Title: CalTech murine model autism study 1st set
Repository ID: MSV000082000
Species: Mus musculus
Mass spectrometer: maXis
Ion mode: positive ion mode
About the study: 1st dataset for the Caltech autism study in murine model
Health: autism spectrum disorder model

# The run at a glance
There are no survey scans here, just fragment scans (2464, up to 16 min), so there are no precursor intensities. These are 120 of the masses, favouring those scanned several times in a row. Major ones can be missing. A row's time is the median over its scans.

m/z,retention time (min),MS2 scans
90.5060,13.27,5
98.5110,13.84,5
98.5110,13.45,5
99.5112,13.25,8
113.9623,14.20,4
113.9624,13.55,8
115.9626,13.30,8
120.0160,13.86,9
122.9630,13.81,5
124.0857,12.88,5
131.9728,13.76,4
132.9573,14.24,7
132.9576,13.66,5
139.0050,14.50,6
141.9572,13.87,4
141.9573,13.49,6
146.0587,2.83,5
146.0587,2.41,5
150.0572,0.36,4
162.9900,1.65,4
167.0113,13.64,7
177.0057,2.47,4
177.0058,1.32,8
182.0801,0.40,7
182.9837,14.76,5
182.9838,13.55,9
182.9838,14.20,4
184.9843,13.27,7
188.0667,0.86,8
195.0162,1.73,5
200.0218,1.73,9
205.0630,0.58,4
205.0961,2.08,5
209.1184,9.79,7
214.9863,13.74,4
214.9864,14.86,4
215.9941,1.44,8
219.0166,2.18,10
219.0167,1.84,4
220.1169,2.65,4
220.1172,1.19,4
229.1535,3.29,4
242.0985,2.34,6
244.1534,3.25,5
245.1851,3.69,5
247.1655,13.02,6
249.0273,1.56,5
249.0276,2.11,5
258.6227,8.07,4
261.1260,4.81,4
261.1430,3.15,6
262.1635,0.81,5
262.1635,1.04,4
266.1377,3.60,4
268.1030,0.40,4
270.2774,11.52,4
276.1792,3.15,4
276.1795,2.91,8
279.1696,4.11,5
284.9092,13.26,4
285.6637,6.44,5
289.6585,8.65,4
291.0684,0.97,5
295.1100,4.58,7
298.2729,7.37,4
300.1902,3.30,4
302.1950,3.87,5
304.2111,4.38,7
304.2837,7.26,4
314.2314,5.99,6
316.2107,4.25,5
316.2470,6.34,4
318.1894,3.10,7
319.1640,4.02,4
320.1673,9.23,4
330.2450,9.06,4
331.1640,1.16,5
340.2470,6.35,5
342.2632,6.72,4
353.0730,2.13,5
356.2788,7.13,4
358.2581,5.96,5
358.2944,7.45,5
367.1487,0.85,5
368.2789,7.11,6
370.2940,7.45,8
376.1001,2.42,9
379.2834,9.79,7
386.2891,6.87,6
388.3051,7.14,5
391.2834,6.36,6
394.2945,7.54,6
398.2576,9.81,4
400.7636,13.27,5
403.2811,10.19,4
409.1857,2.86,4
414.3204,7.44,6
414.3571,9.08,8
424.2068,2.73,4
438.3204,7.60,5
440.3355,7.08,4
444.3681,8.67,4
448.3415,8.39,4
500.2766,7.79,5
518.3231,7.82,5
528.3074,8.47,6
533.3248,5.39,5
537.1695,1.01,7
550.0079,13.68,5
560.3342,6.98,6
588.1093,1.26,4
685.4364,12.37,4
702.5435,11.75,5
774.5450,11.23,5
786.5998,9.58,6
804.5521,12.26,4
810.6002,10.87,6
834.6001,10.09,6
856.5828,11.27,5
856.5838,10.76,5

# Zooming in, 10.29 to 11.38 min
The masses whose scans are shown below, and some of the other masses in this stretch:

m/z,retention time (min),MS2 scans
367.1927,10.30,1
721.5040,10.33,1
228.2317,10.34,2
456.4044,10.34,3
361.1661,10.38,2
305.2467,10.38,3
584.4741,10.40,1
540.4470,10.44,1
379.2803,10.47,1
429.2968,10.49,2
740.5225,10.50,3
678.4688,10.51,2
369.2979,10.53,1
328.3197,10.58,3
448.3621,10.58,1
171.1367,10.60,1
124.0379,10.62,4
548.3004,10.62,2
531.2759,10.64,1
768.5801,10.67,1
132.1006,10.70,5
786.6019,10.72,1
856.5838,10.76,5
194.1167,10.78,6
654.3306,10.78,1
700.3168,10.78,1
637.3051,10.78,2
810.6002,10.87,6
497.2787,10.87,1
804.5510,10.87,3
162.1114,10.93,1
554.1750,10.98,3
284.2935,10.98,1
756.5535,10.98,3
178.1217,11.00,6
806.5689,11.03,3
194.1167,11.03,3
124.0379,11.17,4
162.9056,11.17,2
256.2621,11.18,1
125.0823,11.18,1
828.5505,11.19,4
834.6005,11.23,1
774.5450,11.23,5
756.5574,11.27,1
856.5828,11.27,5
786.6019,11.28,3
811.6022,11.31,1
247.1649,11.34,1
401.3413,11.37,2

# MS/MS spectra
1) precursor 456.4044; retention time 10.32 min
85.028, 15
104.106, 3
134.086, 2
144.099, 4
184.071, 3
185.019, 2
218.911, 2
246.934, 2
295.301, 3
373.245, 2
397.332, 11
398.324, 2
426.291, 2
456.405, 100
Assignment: Ion formula probably C27H54NO4+.

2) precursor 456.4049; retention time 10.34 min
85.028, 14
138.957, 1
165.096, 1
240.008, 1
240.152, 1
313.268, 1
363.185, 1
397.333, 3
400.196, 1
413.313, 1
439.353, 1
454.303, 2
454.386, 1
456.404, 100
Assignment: Ion formula probably C27H54NO4+. Likely class: Fatty Acyls.
Annotated peaks: 456.404 C27H54NO4+ precursor; 85.028 C4H5O2+

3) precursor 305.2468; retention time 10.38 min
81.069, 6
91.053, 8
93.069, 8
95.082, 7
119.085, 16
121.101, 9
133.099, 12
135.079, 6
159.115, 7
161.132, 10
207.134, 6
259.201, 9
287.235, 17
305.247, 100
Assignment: Tentatively the lipid FA 20:4 (C20H32O2, [M+H]+).

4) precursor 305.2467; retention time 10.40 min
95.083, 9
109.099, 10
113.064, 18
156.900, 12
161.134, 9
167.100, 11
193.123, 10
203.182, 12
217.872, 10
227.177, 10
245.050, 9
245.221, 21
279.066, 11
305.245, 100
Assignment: Ion formula C20H33O2+; adduct and structure open.

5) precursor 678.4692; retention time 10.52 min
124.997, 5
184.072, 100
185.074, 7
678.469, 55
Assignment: Ion formula C35H69NO9P+; adduct and structure open. This scan alone may not settle the call.
Annotated peaks: 678.469 C35H69NO9P+ precursor; 184.072 C5H15NO4P+

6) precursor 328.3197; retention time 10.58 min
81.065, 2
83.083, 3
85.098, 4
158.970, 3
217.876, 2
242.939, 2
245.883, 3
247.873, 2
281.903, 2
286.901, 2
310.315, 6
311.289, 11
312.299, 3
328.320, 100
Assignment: Ion formula C20H42NO2+; adduct and structure open.

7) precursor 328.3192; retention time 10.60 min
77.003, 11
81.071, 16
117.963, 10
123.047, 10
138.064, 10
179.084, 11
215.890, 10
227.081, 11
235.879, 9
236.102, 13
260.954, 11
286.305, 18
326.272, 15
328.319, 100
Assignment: Ion formula probably C20H42NO2+.

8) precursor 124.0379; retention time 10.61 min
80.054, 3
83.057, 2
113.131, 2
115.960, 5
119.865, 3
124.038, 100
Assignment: Ion formula probably C6H6NO2+. This scan alone may not settle the call.

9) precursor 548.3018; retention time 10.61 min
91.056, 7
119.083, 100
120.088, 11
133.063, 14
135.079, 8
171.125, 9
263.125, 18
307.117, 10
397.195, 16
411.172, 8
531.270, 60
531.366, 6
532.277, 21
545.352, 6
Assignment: Ion C33H42NO6+, likely [M+NH4]+ of C33H38O6; structure open. This scan alone may not settle the call.
Annotated peaks: 531.270 C33H39O6+ loss of NH3; 397.195 C24H29O5+ loss of C9H13NO; 307.117 C16H19O6+; 263.125 C15H19O4+; 135.079 C9H11O+; 133.063 C9H9O+

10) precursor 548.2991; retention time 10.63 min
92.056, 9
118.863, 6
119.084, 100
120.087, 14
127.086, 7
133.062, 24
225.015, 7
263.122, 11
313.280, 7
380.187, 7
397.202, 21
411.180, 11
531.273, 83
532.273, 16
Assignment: Ion formula probably C33H42NO6+. This scan alone may not settle the call.
Annotated peaks: 531.273 C33H39O6+ loss of NH3; 411.180 C24H27O6+ loss of C9H15N; 119.084 C9H11+

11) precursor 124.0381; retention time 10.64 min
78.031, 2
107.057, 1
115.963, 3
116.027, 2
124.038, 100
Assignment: Ion formula C6H6NO2+; adduct and structure open. This scan alone may not settle the call.

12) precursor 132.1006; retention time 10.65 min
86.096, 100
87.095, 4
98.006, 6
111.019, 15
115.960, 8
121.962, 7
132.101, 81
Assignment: Ion C6H14NO2+, likely [M+H]+ of C6H13NO2; structure open. This scan alone may not settle the call.
Annotated peaks: 132.101 C6H14NO2+ precursor; 86.096 C5H12N+ loss of CH2O2
Ranked candidates for C6H13NO2 [M+H]+: Leucine, CC(C)CC(N)C(=O)O 15%; Isoleucine, CCC(C)C(N)C(=O)O 3%; something else 82%

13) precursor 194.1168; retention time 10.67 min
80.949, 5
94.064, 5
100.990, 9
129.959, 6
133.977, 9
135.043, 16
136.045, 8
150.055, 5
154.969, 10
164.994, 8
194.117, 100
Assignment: Ion C11H16NO2+, likely [M+H]+ of C11H15NO2; structure open.

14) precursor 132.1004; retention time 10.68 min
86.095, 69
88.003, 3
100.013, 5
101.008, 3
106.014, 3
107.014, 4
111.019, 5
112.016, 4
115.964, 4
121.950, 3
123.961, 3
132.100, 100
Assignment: Ion formula probably C6H14NO2+. This scan alone may not settle the call.
Annotated peaks: 132.100 C6H14NO2+ precursor; 86.095 C5H12N+ loss of CH2O2
Ranked candidates for C6H13NO2 [M+H]+: Leucine, CC(C)CC(N)C(=O)O 28%; Isoleucine, CCC(C)C(N)C(=O)O 4%; something else 68%

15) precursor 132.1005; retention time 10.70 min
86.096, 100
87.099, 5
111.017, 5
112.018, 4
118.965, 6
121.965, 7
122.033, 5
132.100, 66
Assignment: [M+H]+ of C6H13NO2; a weak lead is Leucine, CC(C)CC(N)C(=O)O or something close to it. This scan alone may not settle the call.
Annotated peaks: 132.100 C6H14NO2+ precursor; 86.096 C5H12N+ loss of CH2O2

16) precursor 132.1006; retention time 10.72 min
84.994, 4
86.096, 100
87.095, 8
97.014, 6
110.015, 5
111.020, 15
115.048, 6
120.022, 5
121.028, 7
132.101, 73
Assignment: [M+H]+ of C6H13NO2; a weak lead is Leucine, CC(C)CC(N)C(=O)O or something close to it. This scan alone may not settle the call.
Annotated peaks: 132.101 C6H14NO2+ precursor; 86.096 C5H12N+ loss of CH2O2

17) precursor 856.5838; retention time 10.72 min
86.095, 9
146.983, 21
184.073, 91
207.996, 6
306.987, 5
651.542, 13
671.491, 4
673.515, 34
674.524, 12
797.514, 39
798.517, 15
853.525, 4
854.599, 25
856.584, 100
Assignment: Probably PC 42:9, C50H82NO8P, as [M+H]+.
Annotated peaks: 856.584 C50H83NO8P+ precursor; 184.073 C5H15NO4P+; 146.983 C4H4O4P+; 86.095 C5H12N+

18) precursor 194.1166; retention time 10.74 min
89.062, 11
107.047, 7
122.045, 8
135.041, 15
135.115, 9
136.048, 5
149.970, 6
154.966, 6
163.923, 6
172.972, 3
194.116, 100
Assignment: Ion formula probably C11H16NO2+.

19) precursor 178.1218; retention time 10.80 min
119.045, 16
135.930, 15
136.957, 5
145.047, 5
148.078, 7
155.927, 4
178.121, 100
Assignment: Ion formula probably C11H16NO+. This scan alone may not settle the call.

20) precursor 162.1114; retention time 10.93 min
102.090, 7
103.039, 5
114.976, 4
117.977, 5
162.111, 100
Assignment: Ion formula C7H16NO3+; adduct and structure open.
Annotated peaks: 162.111 C7H16NO3+ precursor; 103.039 C4H7O3+ loss of C3H9N; 102.090 C5H12NO+ loss of C2H4O2

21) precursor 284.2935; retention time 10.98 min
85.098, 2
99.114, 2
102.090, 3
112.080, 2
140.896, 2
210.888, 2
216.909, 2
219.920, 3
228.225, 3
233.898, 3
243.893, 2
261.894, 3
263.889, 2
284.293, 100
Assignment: Ion formula probably C18H38NO+.

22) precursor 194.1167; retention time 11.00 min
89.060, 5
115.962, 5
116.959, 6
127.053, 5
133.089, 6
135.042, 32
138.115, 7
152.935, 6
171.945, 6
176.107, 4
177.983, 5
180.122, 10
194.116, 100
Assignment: Ion C11H16NO2+, likely [M+H]+ of C11H15NO2; structure open.

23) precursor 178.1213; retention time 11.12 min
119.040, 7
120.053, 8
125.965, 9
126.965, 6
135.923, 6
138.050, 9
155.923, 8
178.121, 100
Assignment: Ion formula C11H16NO+; adduct and structure open. This scan alone may not settle the call.

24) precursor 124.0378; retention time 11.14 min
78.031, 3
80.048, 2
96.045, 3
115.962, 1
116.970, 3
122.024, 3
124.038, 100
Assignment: Ion formula probably C6H6NO2+. This scan alone may not settle the call.

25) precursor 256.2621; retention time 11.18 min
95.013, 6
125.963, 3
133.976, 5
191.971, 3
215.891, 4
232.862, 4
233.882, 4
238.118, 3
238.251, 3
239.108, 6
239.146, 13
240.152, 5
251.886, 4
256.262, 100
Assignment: Precursor loses H2O to 238.251. No formula scored well. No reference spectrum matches.

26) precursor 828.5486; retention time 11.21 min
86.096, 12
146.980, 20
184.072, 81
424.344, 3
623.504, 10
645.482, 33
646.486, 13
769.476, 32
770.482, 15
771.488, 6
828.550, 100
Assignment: Ion formula probably C46H80NNaO8P+.
Annotated peaks: 828.550 C46H80NNaO8P+ precursor; 769.476 C43H71NaO8P+ loss of C3H9N; 146.980 C2H5NaO4P+; 86.096 C5H12N+

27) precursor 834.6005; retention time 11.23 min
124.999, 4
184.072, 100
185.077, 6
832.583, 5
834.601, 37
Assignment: Lipid: PC 40:6 (C48H84NO8P, [M+H]+).
Annotated peaks: 834.601 C48H85NO8P+ precursor; 184.072 C5H15NO4P+; 124.999 C2H6O4P+

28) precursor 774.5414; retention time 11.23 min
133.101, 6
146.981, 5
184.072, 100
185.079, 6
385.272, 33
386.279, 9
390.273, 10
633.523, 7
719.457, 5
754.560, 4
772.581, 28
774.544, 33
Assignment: Ion formula probably C45H77NO7P+.
Annotated peaks: 774.544 C45H77NO7P+ precursor; 633.523 C43H69O3+ loss of C2H8NO4P; 390.273 C20H41NO4P+; 385.272 C25H37O3+; 185.079 C9H13O4+; 184.072 C5H15NO4P+; 133.101 C10H13+

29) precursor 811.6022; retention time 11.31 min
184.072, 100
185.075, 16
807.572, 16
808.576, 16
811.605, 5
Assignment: Probably PC 38:4, C46H84NO8P, as [M+H]+. What was isolated is the M+1 isotope of that ion.

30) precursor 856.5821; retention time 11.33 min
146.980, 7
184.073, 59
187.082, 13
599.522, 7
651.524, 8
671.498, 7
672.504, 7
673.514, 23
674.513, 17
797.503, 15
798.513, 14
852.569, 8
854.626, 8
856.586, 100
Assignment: Elutes with scan 27, and the two masses fit one molecule, C48H84NO8P, as [M+H]+ there and [M+Na]+ here. Without that clue: Probably PC 42:9, C50H82NO8P, as [M+H]+.
Annotated peaks: 856.586 C50H83NO8P+ precursor; 797.503 C47H74O8P+ loss of C3H9N; 672.504 C41H71NO4P+ loss of C9H12O4

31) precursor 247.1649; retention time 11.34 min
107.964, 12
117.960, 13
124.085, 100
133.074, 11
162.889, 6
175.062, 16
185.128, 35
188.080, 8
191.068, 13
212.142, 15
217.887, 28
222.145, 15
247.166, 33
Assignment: Ion formula probably C12H19N6+. This scan alone may not settle the call. Some main peaks are unassigned, so the spectrum may be mixed.

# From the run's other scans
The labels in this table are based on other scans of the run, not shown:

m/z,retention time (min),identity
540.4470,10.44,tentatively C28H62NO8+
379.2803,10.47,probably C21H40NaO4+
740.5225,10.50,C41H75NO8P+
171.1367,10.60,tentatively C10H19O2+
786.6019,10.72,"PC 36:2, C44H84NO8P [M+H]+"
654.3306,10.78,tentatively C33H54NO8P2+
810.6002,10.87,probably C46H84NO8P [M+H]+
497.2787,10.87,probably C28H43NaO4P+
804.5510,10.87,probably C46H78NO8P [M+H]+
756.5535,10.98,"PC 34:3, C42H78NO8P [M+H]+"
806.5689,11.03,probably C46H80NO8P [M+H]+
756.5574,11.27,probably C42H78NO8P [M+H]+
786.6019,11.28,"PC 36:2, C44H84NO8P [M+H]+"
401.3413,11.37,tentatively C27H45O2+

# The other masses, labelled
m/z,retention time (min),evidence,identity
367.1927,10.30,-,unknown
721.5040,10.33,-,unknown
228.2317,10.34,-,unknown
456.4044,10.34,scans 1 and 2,tentatively C27H54NO4+
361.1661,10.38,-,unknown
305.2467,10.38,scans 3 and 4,"tentatively FA 20:4, C20H32O2 [M+H]+"
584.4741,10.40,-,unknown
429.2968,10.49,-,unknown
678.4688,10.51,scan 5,probably C35H69NO9P+
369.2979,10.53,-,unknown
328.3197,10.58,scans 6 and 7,probably C20H42NO2+
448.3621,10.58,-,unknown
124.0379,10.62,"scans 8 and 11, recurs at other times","tentatively C6H6NO2+ (perhaps background, or a peak's tail)"
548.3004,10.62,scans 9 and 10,probably C33H38O6 [M+NH4]+
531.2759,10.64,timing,probably [M+H]+ of the molecule that gives 548.3004 (C33H38O6)
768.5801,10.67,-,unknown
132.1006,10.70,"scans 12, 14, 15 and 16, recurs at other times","tentatively Leucine or an isomer, C6H13NO2 [M+H]+ (perhaps background, or a peak's tail)"
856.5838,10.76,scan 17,"likely PC 42:9, C50H82NO8P [M+H]+"
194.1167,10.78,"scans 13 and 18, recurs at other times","probably C11H15NO2 [M+H]+ (perhaps background, or a peak's tail)"
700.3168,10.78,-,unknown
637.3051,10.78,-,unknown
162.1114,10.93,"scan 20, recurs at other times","C7H16NO3+ (perhaps background, or a peak's tail)"
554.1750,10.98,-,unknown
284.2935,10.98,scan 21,tentatively C18H38NO+
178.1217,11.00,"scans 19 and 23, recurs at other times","tentatively C11H16NO+ (perhaps background, or a peak's tail)"
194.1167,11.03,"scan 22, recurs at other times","probably C11H15NO2 [M+H]+ (perhaps background, or a peak's tail)"
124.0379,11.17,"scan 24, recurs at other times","tentatively C6H6NO2+ (perhaps background, or a peak's tail)"
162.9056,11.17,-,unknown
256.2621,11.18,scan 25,unknown
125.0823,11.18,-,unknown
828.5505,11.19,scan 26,tentatively C46H80NNaO8P+
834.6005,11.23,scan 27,"PC 40:6, C48H84NO8P [M+H]+"
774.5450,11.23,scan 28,tentatively C45H77NO7P+
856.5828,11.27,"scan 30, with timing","likely PC 42:9, C50H82NO8P [M+H]+, though it may just be [M+Na]+ of the molecule that gives 834.6005 (PC 40:6)"
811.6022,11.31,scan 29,perhaps an isotope peak of C46H85NO8P+
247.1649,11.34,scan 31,tentatively C12H19N6+ (the spectrum may be mixed)

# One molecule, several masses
- At 10.62 min, 2 masses probably come from one molecule, C33H38O6: 548.3004 [M+NH4]+ and 531.2759 [M+H]+.